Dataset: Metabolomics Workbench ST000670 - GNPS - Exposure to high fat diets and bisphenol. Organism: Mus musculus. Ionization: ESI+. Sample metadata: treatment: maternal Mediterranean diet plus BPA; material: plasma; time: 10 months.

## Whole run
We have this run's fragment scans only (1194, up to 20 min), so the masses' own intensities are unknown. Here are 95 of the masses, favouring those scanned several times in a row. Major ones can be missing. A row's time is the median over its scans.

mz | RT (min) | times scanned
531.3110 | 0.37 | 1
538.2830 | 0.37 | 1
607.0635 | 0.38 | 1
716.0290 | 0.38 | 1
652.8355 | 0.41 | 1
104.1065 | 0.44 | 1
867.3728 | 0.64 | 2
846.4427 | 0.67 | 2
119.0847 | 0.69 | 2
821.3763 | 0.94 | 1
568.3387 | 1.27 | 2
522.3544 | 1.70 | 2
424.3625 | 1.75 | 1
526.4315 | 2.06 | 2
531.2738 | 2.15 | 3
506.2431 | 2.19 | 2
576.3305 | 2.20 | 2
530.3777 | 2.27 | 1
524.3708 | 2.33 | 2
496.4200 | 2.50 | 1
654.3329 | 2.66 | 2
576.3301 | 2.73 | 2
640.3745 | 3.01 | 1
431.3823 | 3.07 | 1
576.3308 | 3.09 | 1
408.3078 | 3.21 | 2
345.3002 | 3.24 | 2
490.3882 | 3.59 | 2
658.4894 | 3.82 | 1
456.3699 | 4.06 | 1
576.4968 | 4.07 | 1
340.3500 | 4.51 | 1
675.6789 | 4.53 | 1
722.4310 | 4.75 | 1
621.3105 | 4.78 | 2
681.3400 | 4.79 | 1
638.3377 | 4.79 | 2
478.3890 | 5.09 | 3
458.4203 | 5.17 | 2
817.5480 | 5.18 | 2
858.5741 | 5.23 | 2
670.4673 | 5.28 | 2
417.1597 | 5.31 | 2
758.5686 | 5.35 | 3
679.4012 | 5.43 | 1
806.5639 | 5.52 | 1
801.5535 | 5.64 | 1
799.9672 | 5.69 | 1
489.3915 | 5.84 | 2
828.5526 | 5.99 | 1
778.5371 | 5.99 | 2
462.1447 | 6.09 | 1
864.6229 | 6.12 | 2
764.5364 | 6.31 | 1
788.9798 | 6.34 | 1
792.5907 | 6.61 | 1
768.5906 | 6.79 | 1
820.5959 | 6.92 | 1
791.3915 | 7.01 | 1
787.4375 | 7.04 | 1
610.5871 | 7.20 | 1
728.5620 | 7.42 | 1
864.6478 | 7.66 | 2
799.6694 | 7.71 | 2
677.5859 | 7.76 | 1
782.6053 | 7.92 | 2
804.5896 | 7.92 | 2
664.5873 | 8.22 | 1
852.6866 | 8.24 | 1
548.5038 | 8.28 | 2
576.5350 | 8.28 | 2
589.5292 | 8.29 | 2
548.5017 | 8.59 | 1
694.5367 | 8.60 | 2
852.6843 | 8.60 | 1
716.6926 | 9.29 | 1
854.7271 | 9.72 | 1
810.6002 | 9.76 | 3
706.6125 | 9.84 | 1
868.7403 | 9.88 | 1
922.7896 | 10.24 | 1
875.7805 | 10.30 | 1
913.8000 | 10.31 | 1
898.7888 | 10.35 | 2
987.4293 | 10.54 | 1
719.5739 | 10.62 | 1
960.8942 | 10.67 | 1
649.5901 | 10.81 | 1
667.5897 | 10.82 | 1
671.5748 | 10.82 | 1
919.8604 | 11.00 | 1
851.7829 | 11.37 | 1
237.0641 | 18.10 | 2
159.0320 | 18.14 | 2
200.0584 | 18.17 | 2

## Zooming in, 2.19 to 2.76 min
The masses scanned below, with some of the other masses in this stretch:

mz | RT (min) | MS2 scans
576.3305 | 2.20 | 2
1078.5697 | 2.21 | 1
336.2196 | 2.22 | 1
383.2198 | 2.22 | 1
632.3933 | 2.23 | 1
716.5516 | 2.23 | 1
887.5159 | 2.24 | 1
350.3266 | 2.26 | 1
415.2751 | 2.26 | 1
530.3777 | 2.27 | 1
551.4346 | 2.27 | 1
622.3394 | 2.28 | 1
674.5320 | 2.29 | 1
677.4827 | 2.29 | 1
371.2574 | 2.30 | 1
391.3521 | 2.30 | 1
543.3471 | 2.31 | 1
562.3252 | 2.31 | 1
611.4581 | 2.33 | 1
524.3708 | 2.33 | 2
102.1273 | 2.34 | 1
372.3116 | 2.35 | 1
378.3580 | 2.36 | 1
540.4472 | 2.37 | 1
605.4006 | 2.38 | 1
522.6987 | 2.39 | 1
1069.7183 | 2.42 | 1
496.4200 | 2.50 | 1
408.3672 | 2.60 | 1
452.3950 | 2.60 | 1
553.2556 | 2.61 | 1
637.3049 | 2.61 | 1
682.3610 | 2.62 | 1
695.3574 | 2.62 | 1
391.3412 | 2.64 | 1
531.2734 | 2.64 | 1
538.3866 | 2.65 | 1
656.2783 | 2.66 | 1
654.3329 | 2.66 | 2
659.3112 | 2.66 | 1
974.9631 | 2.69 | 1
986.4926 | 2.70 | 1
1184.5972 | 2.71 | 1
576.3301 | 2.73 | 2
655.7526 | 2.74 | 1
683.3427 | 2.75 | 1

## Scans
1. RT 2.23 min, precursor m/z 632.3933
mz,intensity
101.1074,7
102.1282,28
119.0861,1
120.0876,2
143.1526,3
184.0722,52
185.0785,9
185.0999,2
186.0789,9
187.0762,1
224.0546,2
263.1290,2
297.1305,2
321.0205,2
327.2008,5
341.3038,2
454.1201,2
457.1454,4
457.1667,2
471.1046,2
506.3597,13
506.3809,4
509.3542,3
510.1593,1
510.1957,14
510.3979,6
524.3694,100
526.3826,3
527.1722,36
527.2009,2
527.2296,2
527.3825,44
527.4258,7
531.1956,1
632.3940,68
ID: Tentatively the lipid PS 26:1 (C32H60NO10P, [M+H-H2O]+). Confidence 0.58.
Fragment ions: 102.1282: C6H16N+; 184.0722: C5H15NO4P+; 506.3597: C26H53NO6P+; 524.3694: C26H55NO7P+; 527.3825: C30H56O5P+; 632.3940: C32H59NO9P+ (precursor)

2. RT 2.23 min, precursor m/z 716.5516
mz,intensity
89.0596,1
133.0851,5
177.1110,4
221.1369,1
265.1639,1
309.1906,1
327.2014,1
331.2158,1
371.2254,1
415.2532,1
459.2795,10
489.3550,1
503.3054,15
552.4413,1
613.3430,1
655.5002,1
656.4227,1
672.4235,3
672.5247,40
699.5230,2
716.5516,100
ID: Ion formula probably C36H78NO12+.

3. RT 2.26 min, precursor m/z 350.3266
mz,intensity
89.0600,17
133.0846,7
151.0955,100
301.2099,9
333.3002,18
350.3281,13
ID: [M+NH4]+ of C19H40O4; a weak lead is 2-[2-(2-tridecoxyethoxy)ethoxy]ethanol, CCCCCCCCCCCCCOCCOCCOCCO or something close to it. Confidence 0.51. Class: Organooxygen compounds.
Fragment ions: 151.0955: C6H15O4+; 333.3002: C19H41O4+ (NH3 lost); 350.3281: C19H44NO4+ (precursor)

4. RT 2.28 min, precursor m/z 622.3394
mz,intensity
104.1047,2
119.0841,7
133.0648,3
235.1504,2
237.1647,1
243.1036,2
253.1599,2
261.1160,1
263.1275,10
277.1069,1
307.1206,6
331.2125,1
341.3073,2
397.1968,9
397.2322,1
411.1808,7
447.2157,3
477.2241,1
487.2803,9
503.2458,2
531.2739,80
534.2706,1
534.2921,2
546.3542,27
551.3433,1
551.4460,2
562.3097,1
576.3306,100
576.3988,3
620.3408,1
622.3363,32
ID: Losses from the precursor: CH2O2 to 576.3306, C3H9NO2 to 531.2739.

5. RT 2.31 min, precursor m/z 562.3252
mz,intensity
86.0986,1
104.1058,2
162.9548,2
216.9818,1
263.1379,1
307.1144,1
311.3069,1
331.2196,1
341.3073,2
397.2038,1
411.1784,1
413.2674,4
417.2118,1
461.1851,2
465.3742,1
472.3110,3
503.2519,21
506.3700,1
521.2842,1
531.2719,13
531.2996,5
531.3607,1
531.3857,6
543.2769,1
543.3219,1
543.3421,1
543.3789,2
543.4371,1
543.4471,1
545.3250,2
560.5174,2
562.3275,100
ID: Losses from the precursor: C3H9N to 503.2519. Fragments with one fitting formula: 104.1058 C5H14NO+.

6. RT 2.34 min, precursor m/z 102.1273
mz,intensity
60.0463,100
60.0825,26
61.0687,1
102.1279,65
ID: Ion formula probably C6H16N+. Much of the strong signal is not assigned to this ion.

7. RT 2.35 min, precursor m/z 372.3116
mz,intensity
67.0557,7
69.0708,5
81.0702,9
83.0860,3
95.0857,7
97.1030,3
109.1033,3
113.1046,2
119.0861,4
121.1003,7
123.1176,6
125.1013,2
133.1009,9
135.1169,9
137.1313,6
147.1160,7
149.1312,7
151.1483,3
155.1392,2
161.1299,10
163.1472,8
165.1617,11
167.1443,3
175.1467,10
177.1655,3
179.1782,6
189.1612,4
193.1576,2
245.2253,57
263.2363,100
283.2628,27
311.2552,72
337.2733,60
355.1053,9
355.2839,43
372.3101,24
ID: Lipid MG 18:2 (C21H38O4, [M+NH4]+); chains and positions are not fixed. Confidence 0.94.
Fragment ions: 69.0708: C5H9+; 81.0702: C6H9+; 95.0857: C7H11+; 121.1003: C9H13+; 123.1176: C9H15+; 133.1009: C10H13+; 135.1169: C10H15+; 137.1313: C10H17+; 147.1160: C11H15+; 149.1312: C11H17+; 163.1472: C12H19+; 175.1467: C13H19+; 179.1782: C13H23+; 245.2253: C18H29+; 263.2363: C18H31O+; 283.2628: C18H35O2+ (C3H7NO2 lost); 337.2733: C21H37O3+ (H2O + NH3 lost); 355.2839: C21H39O4+ (NH3 lost); 372.3101: C21H42NO4+ (precursor)

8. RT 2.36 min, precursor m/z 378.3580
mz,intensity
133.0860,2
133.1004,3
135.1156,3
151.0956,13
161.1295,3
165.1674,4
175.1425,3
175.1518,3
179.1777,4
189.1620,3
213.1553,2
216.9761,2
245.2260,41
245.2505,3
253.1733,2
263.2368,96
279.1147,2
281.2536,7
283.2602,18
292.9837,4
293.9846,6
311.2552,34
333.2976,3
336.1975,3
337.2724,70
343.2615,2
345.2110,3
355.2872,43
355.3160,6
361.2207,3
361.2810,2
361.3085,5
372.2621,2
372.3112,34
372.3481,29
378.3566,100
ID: Ion formula probably C21H48NO4+. A better scan would help confirm this. Much of the strong signal is not assigned to this ion.

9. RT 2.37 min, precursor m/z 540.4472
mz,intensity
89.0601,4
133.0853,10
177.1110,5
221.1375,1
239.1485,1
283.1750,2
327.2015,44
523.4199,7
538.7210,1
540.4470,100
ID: C28H62NO8+; most likely C28H58O8 as [M+NH4]+. No structure assigned. Confidence 0.87.
Fragment ions: 327.2015: C14H31O8+; 523.4199: C28H59O8+ (NH3 lost); 540.4470: C28H62NO8+ (precursor)
Structure candidates for C28H58O8 [M+NH4]+, most likely first: CCCCCCCCCCCCCCOCCOCCOCCOCCOCCOCCOCCO: 26%; CCCCCCCCCCCCC(C)OCCOCCOCCOCCOCCOCCOCCO (in silico): 6%; none of these: 68%

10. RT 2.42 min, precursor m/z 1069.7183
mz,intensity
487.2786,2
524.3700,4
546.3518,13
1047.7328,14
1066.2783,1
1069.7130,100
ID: Ion formula probably C52H108N2NaO14P2+.

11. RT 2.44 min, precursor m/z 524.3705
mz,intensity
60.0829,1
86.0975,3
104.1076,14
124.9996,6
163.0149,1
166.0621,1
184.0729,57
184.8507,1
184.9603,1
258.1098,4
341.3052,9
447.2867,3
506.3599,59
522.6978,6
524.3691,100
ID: lysophosphatidylcholine; LPC 18:0; C26H54NO7P; [M+H]+.
Fragment ions: 86.0975: C5H12N+; 104.1076: C5H14NO+; 124.9996: C2H6O4P+; 184.0729: C5H15NO4P+; 258.1098: C8H21NO6P+; 341.3052: C21H41O3+; 447.2867: C23H44O6P+; 506.3599: C26H53NO6P+ (H2O lost); 524.3691: C26H55NO7P+ (precursor)

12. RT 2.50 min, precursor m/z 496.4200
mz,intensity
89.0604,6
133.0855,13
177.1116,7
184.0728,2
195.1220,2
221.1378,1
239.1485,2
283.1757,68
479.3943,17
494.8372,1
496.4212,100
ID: C26H58NO7+; most likely C26H54O7 as [M+NH4]+. No structure assigned. Confidence 0.99. Class: Organooxygen compounds.
Fragment ions: 283.1757: C12H27O7+; 479.3943: C26H55O7+ (NH3 lost); 496.4212: C26H58NO7+ (precursor)

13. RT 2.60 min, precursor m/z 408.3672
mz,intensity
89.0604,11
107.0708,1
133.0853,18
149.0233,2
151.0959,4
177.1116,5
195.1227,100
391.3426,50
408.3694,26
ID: [M+NH4]+ of C22H46O5; a weak lead is 2-[2-[2-(2-tetradecoxyethoxy)ethoxy]ethoxy]ethanol, CCCCCCCCCCCCCCOCCOCCOCCOCCO or something close to it. Confidence 0.51.
Fragment ions: 195.1227: C8H19O5+; 391.3426: C22H47O5+ (NH3 lost); 408.3694: C22H50NO5+ (precursor)

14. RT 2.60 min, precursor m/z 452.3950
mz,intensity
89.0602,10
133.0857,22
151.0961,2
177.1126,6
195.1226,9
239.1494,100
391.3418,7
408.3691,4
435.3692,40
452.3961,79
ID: C24H54NO6+; most likely C24H50O6 as [M+NH4]+. No structure assigned. Confidence 0.98. Class: Organooxygen compounds.
Fragment ions: 195.1226: C8H19O5+; 239.1494: C10H23O6+; 391.3418: C22H47O5+ (C2H7NO lost); 435.3692: C24H51O6+ (NH3 lost); 452.3961: C24H54NO6+ (precursor)
Structure candidates for C24H50O6 [M+NH4]+, most likely first: CCCCCCCCCCCCCCOCCOCCOCCOCCOCCO: 43%; CCCCCCCCCCCCC(C)OCCOCCOCCOCCOCCO (in silico): 5%; none of these: 52%

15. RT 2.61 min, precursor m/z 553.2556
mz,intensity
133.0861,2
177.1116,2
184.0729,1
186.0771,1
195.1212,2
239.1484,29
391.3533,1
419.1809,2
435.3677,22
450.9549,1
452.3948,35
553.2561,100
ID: Ion formula probably C33H38NaO6+. Another ion of the same compound would help confirm this.

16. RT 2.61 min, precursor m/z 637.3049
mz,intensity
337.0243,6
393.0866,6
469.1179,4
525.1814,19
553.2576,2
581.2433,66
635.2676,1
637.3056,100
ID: Ion formula probably C33H51O8P2+. Another ion of the same compound would help confirm this. Confidence 0.74.
Fragment ions: 393.0866: C15H23O8P2+; 469.1179: C21H27O8P2+; 525.1814: C25H35O8P2+; 581.2433: C29H43O8P2+ (C4H8 lost); 637.3056: C33H51O8P2+ (precursor)

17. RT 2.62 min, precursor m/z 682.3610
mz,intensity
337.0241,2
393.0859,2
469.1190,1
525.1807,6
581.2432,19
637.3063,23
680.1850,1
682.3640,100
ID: Tentative formulas, best first: C31H56NO15+, score 0.15.

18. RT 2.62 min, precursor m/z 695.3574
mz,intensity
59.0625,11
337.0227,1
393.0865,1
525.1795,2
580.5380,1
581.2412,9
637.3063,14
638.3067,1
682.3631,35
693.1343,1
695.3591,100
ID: Ion formula probably C35H57N2O8P2+. Another ion of the same compound would help confirm this.

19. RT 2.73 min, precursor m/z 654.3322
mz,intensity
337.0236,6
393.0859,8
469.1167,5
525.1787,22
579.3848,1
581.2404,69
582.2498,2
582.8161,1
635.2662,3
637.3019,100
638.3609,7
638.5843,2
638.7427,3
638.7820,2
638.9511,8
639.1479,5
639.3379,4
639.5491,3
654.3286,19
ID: [M+NH4]+ of C33H50O8P2; best candidate, uncertain: CC(C)(C)c1ccc(OP2(=O)OCC3(CO2)COP(=O)(Oc2ccc(C(C)(C)C)cc2C(C)(C)C)OC3)c(C(C)(C)C)c1. Confidence 0.63.
Fragment ions: 393.0859: C15H23O8P2+; 469.1167: C21H27O8P2+; 525.1787: C25H35O8P2+; 581.2404: C29H43O8P2+ (C4H11N lost); 637.3019: C33H51O8P2+ (NH3 lost); 654.3286: C33H54NO8P2+ (precursor)
Structure candidates for C33H50O8P2 [M+NH4]+, most likely first: CC(C)(C)c1ccc(OP2(=O)OCC3(CO2)COP(=O)(Oc2ccc(C(C)(C)C)cc2C(C)(C)C)OC3)c(C(C)(C)C)c1: 63%; none of these: 37%

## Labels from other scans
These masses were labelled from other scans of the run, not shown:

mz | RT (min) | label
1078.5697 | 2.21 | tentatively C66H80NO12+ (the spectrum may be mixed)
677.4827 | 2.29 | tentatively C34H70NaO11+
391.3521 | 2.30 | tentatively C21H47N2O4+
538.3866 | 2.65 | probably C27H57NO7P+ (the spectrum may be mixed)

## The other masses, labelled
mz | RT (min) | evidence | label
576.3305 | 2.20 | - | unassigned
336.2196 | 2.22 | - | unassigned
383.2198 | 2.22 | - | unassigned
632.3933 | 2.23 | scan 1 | tentatively PS 26:1, C32H60NO10P [M+H-H2O]+
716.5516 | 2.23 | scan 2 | tentatively C36H78NO12+
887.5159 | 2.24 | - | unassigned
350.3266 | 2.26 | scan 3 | tentatively 2-[2-(2-tridecoxyethoxy)ethoxy]ethanol or an isomer, C19H40O4 [M+NH4]+, usually a lab contaminant
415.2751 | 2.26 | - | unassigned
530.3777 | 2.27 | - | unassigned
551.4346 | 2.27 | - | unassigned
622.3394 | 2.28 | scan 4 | unassigned
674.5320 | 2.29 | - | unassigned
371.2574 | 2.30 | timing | probably [M+K]+ of the molecule that gives 350.3266 (tentatively 2-[2-(2-tridecoxyethoxy)ethoxy]ethanol or an isomer), usually a lab contaminant
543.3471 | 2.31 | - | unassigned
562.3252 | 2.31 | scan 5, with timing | probably [M+K]+ of the molecule that gives 524.3708 (LPC 18:0)
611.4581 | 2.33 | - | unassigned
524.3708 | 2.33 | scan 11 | LPC 18:0, C26H54NO7P [M+H]+
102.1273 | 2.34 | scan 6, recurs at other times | tentatively C6H16N+ (the spectrum may be mixed) (perhaps background, or a peak's tail)
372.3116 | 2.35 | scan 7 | MG 18:2, C21H38O4 [M+NH4]+
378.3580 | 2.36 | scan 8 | tentatively C21H48NO4+ (the spectrum may be mixed)
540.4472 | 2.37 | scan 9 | probably C28H58O8 [M+NH4]+, in a PEG-type series, so probably a contaminant
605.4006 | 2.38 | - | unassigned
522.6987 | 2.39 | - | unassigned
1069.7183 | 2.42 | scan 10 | tentatively C52H108N2NaO14P2+
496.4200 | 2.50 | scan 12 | probably C26H54O7 [M+NH4]+, in a PEG-type series, so probably a contaminant
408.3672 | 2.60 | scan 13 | tentatively 2-[2-[2-(2-tetradecoxyethoxy)ethoxy]ethoxy]ethanol or an isomer, C22H46O5 [M+NH4]+, usually a lab contaminant
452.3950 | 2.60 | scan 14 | probably C24H50O6 [M+NH4]+, in a PEG-type series, so probably a contaminant
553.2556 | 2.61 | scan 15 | tentatively C33H38NaO6+
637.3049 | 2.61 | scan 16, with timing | probably [M+H]+ of the molecule that gives 654.3329 (C33H50O8P2), usually a lab contaminant
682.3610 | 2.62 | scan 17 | unassigned
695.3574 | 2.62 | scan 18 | tentatively C35H57N2O8P2+
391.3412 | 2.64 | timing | probably [M+H]+ of the molecule that gives 408.3672 (C22H46O5), usually a lab contaminant
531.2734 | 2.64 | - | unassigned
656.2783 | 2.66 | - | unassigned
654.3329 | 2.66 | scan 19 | tentatively CC(C)(C)c1ccc(OP2(=O)OCC3(CO2)COP(=O)(Oc2ccc(C(C)(C)C)cc2C(C)(C)C)OC3)c(C(C)(C)C)c1, C33H50O8P2 [M+NH4]+, usually a lab contaminant
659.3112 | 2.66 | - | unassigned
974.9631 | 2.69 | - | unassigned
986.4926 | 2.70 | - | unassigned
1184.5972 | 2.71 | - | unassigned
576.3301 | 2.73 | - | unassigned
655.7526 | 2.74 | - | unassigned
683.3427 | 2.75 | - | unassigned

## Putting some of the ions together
- At 2.26 min, 2 masses probably come from one molecule, tentatively 2-[2-(2-tridecoxyethoxy)ethoxy]ethanol or an isomer (C19H40O4), usually a lab contaminant: 350.3266 [M+NH4]+ and 371.2574 [M+K]+.
- At 2.33 min, 2 masses probably come from one molecule, LPC 18:0 (C26H54NO7P): 524.3708 [M+H]+ and 562.3252 [M+K]+.
- At 2.60 min, 2 masses probably come from one molecule, tentatively 2-[2-[2-(2-tetradecoxyethoxy)ethoxy]ethoxy]ethanol or an isomer (C22H46O5), usually a lab contaminant: 408.3672 [M+NH4]+ and 391.3412 [M+H]+.
- At 2.66 min, 2 masses probably come from one molecule, tentatively CC(C)(C)c1ccc(OP2(=O)OCC3(CO2)COP(=O)(Oc2ccc(C(C)(C)C)cc2C(C)(C)C)OC3)c(C(C)(C)C)c1 (C33H50O8P2), usually a lab contaminant: 654.3329 [M+NH4]+ and 637.3049 [M+H]+.